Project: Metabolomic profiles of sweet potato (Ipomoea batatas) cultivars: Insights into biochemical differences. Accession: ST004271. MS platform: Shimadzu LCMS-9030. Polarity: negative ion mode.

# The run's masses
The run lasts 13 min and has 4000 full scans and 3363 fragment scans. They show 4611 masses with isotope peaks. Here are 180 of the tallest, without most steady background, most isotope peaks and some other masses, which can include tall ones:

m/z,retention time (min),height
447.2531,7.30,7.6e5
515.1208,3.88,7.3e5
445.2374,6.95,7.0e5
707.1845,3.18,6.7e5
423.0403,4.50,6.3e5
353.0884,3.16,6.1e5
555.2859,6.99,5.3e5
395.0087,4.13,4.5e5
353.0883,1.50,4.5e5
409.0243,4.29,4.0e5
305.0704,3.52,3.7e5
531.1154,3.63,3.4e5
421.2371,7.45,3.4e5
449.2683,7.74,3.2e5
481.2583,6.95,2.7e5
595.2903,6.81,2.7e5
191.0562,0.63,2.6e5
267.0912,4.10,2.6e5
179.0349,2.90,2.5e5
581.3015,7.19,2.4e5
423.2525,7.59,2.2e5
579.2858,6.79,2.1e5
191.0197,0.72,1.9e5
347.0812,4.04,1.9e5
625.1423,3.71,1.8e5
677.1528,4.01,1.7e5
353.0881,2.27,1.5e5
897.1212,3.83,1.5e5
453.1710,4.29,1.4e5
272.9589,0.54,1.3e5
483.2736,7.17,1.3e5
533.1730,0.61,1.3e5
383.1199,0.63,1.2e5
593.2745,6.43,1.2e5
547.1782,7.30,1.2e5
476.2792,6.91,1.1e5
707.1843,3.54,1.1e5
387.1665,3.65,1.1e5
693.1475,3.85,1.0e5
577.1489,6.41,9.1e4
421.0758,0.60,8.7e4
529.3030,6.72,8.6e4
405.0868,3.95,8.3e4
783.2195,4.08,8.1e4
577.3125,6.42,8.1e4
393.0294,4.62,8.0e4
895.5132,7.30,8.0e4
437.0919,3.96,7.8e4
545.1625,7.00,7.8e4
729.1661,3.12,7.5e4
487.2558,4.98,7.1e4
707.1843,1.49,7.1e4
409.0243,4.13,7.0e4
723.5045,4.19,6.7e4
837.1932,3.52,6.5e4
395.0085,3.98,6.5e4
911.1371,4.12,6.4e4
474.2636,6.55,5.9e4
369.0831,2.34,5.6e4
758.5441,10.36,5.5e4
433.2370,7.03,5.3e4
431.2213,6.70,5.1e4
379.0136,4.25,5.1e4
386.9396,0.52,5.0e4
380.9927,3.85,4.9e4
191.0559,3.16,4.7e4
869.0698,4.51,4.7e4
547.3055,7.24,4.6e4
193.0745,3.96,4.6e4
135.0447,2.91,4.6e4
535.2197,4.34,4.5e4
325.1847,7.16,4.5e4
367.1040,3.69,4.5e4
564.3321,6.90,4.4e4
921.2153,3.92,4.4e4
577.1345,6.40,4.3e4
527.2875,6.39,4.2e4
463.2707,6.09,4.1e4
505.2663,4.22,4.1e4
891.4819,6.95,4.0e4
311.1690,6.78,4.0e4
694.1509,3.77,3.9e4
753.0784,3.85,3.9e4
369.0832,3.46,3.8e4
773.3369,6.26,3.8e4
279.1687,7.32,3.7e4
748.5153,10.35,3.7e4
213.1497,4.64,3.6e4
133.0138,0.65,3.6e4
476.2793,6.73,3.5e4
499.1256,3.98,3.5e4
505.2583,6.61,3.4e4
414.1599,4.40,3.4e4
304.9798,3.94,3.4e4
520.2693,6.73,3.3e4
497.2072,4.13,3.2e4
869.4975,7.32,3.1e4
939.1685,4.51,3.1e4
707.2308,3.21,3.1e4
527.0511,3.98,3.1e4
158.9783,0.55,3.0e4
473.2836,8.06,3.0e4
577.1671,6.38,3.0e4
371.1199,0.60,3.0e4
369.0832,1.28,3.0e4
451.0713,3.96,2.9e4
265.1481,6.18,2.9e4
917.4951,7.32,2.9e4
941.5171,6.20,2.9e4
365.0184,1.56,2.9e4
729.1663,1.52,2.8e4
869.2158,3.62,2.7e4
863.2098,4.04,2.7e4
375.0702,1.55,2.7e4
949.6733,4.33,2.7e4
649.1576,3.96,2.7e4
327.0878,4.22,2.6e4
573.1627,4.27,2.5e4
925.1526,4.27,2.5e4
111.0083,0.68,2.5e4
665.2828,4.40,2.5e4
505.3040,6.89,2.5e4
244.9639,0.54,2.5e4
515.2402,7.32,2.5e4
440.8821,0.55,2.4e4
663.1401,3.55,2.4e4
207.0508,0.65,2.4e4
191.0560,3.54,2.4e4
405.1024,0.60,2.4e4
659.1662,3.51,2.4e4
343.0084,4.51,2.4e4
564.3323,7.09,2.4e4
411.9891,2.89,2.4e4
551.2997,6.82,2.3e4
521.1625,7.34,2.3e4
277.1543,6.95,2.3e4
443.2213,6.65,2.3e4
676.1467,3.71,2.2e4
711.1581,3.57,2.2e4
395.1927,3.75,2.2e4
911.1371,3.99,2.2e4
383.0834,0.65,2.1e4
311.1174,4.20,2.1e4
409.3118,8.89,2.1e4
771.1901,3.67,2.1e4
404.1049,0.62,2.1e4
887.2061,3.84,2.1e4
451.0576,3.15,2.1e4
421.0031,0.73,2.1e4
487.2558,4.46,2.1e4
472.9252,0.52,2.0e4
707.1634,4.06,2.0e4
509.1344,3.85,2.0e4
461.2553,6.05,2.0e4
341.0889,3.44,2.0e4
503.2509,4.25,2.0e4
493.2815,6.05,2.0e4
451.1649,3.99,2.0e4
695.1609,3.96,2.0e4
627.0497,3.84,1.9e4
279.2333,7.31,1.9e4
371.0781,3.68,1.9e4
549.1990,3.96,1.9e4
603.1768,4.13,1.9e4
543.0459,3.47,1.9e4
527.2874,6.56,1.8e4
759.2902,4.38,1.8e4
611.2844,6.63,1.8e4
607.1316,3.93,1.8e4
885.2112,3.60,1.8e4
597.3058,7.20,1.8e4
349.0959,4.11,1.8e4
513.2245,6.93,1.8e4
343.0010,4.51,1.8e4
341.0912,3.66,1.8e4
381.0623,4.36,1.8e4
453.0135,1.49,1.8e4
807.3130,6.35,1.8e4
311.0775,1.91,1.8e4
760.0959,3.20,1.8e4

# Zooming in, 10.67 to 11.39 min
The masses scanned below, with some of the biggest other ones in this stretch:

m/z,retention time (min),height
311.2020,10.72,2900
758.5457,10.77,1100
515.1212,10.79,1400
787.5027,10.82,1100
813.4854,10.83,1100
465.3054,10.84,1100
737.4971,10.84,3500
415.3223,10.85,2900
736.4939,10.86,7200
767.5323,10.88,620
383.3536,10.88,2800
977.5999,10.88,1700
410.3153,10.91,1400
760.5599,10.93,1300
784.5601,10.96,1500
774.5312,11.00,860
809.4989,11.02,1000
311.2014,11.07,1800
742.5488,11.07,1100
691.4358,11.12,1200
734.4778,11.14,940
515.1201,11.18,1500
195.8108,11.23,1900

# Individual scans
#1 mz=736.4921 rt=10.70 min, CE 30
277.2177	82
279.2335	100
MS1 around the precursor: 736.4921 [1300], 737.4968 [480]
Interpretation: Likely formula C41H72NO8P ([M-H]-, ion C41H71NO8P-).
Peaks: 279.2335 = C18H31O2-; 277.2177 = C18H29O2-

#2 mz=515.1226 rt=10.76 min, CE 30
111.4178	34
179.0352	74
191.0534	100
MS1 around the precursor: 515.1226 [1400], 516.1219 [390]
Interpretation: Composition C25H23O12-; not identified further. This scan alone may not settle the call.

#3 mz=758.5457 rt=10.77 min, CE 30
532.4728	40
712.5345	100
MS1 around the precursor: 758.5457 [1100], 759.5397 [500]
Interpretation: Composition C41H76NO11-; not identified further.
Peaks: 712.5345 = C40H74NO9- loss of CH2O2; 532.4728 = C34H62NO3-

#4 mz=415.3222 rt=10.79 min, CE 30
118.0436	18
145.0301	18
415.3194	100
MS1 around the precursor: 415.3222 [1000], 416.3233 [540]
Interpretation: Likely formula C27H44O3 ([M-H]-, ion C27H43O3-).
Peaks: 415.3194 = precursor; 145.0301 = C9H5O2-

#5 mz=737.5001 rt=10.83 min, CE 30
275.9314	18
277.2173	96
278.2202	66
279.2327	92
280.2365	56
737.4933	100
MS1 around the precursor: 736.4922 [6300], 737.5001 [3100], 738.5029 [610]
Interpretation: A weak lead: PE 36:5, C41H72NO8P, [M-H]-. The selected precursor is its M+1 isotope peak.

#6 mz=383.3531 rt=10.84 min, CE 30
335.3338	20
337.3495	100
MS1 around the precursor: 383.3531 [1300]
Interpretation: Composition C24H47O3-; not identified further. This scan alone may not settle the call.

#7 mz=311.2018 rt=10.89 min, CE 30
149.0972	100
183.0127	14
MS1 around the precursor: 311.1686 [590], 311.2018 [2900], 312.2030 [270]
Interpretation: Likely formula C21H28O2 ([M-H]-, ion C21H27O2-).
Peaks: 149.0972 = C10H13O-
Ranked candidates for C21H28O2 [M-H]-: 2-[(3,5-diethyl-2-hydroxyphenyl)methyl]-4,6-diethylphenol, CCc1cc(CC)c(O)c(Cc2cc(CC)cc(CC)c2O)c1 0.10; Cc1cc(Cc2cc(C)c(C(C)C)cc2O)c(O)cc1C(C)C 0.07; 2-tert-butyl-6-[(3-tert-butyl-2-hydroxyphenyl)methyl]phenol, CC(C)(C)c1cccc(Cc2cccc(C(C)(C)C)c2O)c1O 0.06; 4-tert-butyl-2-[(5-tert-butyl-2-hydroxyphenyl)methyl]phenol, CC(C)(C)c1ccc(O)c(Cc2cc(C(C)(C)C)ccc2O)c1 0.06; not listed 0.71

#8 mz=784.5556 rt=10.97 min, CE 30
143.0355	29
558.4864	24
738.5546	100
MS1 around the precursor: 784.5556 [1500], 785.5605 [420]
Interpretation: Ion formula probably C43H78NO11-. This scan alone may not settle the call.
Peaks: 738.5546 = C42H76NO9- loss of CH2O2; 558.4864 = C36H64NO3-; 143.0355 = C6H7O4-

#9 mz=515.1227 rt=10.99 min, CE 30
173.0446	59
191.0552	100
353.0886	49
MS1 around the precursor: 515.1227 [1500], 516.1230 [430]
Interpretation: [M-H]- of C25H24O12; probably Cynarin, O=C(C=Cc1ccc(O)c(O)c1)OC1CC(OC(=O)C=Cc2ccc(O)c(O)c2)(C(=O)O)CC(O)C1O or a near isomer.
Peaks: 353.0886 = C16H17O9-; 191.0552 = C7H11O6-; 173.0446 = C7H9O5-
Ranked candidates for C25H24O12 [M-H]-: Cynarin, O=C(C=Cc1ccc(O)c(O)c1)OC1CC(OC(=O)C=Cc2ccc(O)c(O)c2)(C(=O)O)CC(O)C1O 0.14; Isochlorogenic acid A, O=C(C=Cc1ccc(O)c(O)c1)OC1CC(O)(C(=O)O)CC(OC(=O)C=Cc2ccc(O)c(O)c2)C1O 0.14; 3,4-di-O-caffeoylquinic acid, O=C(C=Cc1ccc(O)c(O)c1)OC1CC(O)(C(=O)O)CC(O)C1OC(=O)C=Cc1ccc(O)c(O)c1 0.12; O=C(C=Cc1ccc(O)c(O)c1)OC1CC(O)(C(=O)O)CC(O)C1OC(=O)C=Cc1cc(O)cc(O)c1 0.05; O=C(C=Cc1ccc(O)c(O)c1)OC1CCC(OC(=O)C=Cc2ccc(O)c(O)c2)(C(=O)O)C(O)C1O 0.03; not listed 0.52

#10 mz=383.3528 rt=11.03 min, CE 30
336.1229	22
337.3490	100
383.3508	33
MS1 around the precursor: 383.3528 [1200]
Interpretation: Composition C24H47O3-; not identified further. This scan alone may not settle the call.
Peaks: 383.3508 = precursor; 337.3490 = C23H45O- loss of CH2O2

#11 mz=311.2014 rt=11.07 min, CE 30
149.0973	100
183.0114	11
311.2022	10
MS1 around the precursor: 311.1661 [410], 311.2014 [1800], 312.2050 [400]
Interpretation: Likely formula C21H28O2 ([M-H]-, ion C21H27O2-).
Peaks: 311.2022 = precursor; 149.0973 = C10H13O-
Ranked candidates for C21H28O2 [M-H]-: 2-[(3,5-diethyl-2-hydroxyphenyl)methyl]-4,6-diethylphenol, CCc1cc(CC)c(O)c(Cc2cc(CC)cc(CC)c2O)c1 0.10; Cc1cc(Cc2cc(C)c(C(C)C)cc2O)c(O)cc1C(C)C 0.07; 2-tert-butyl-6-[(3-tert-butyl-2-hydroxyphenyl)methyl]phenol, CC(C)(C)c1cccc(Cc2cccc(C(C)(C)C)c2O)c1O 0.06; 4-tert-butyl-2-[(5-tert-butyl-2-hydroxyphenyl)methyl]phenol, CC(C)(C)c1ccc(O)c(Cc2cc(C(C)(C)C)ccc2O)c1 0.06; not listed 0.71

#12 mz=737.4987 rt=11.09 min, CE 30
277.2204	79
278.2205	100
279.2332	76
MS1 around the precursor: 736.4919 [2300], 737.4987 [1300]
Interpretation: Ion formula probably C41H71NO8P-. The selected precursor is its M+1 isotope peak.

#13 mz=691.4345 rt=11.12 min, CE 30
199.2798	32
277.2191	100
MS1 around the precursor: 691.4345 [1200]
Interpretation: Ion formula probably C37H65NaO8P-. Another ion of the same compound would help confirm this.

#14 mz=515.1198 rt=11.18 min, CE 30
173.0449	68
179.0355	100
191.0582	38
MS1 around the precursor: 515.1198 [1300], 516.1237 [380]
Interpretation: Isochlorogenic acid A, O=C(C=Cc1ccc(O)c(O)c1)OC1CC(O)(C(=O)O)CC(OC(=O)C=Cc2ccc(O)c(O)c2)C1O or a close isomer (C25H24O12, [M-H]-). Likely class: Organooxygen compounds.
Peaks: 179.0355 = C9H7O4-; 173.0449 = C7H9O5-

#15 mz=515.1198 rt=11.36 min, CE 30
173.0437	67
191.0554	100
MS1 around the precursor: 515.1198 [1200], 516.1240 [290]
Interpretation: [M-H]- of C25H24O12; probably Isochlorogenic acid A, O=C(C=Cc1ccc(O)c(O)c1)OC1CC(O)(C(=O)O)CC(OC(=O)C=Cc2ccc(O)c(O)c2)C1O or a near isomer.
Peaks: 191.0554 = C7H11O6-
Ranked candidates for C25H24O12 [M-H]-: Isochlorogenic acid A, O=C(C=Cc1ccc(O)c(O)c1)OC1CC(O)(C(=O)O)CC(OC(=O)C=Cc2ccc(O)c(O)c2)C1O 0.25; 3,4-di-O-caffeoylquinic acid, O=C(C=Cc1ccc(O)c(O)c1)OC1CC(O)(C(=O)O)CC(O)C1OC(=O)C=Cc1ccc(O)c(O)c1 0.21; Cynarin, O=C(C=Cc1ccc(O)c(O)c1)OC1CC(OC(=O)C=Cc2ccc(O)c(O)c2)(C(=O)O)CC(O)C1O 0.17; 1,4-Dicaffeoylquinic acid, O=C(C=Cc1ccc(O)c(O)c1)OC1C(O)CC(OC(=O)C=Cc2ccc(O)c(O)c2)(C(=O)O)CC1O 0.08; O=C(C=Cc1ccc(O)c(O)c1)OC1CC(OC(=O)C=Cc2ccc(O)c(O)c2)C(O)C(O)(C(=O)O)C1 0.06; not listed 0.23

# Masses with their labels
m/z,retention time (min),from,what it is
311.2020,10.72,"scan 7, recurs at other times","probably C21H28O2 [M-H]- (perhaps background, or a peak's tail)"
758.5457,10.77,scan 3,C41H76NO11-
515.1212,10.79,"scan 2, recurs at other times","probably C25H23O12- (perhaps background, or a peak's tail)"
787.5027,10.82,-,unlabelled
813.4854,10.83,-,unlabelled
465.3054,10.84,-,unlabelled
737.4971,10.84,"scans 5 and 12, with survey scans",probably an isotope peak of 736.4939
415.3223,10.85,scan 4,probably C27H44O3 [M-H]-
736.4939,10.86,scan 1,probably C41H72NO8P [M-H]-
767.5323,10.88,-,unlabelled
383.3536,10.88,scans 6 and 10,probably C24H47O3-
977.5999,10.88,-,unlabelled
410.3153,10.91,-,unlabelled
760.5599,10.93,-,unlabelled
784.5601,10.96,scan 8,tentatively C43H78NO11-
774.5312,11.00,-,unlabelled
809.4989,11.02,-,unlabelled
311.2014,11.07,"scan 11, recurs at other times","probably C21H28O2 [M-H]- (perhaps background, or a peak's tail)"
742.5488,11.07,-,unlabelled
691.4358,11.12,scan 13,tentatively C37H65NaO8P-
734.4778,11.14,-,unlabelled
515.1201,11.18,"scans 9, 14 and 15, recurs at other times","likely Cynarin or an isomer, C25H24O12 [M-H]- (perhaps background, or a peak's tail)"
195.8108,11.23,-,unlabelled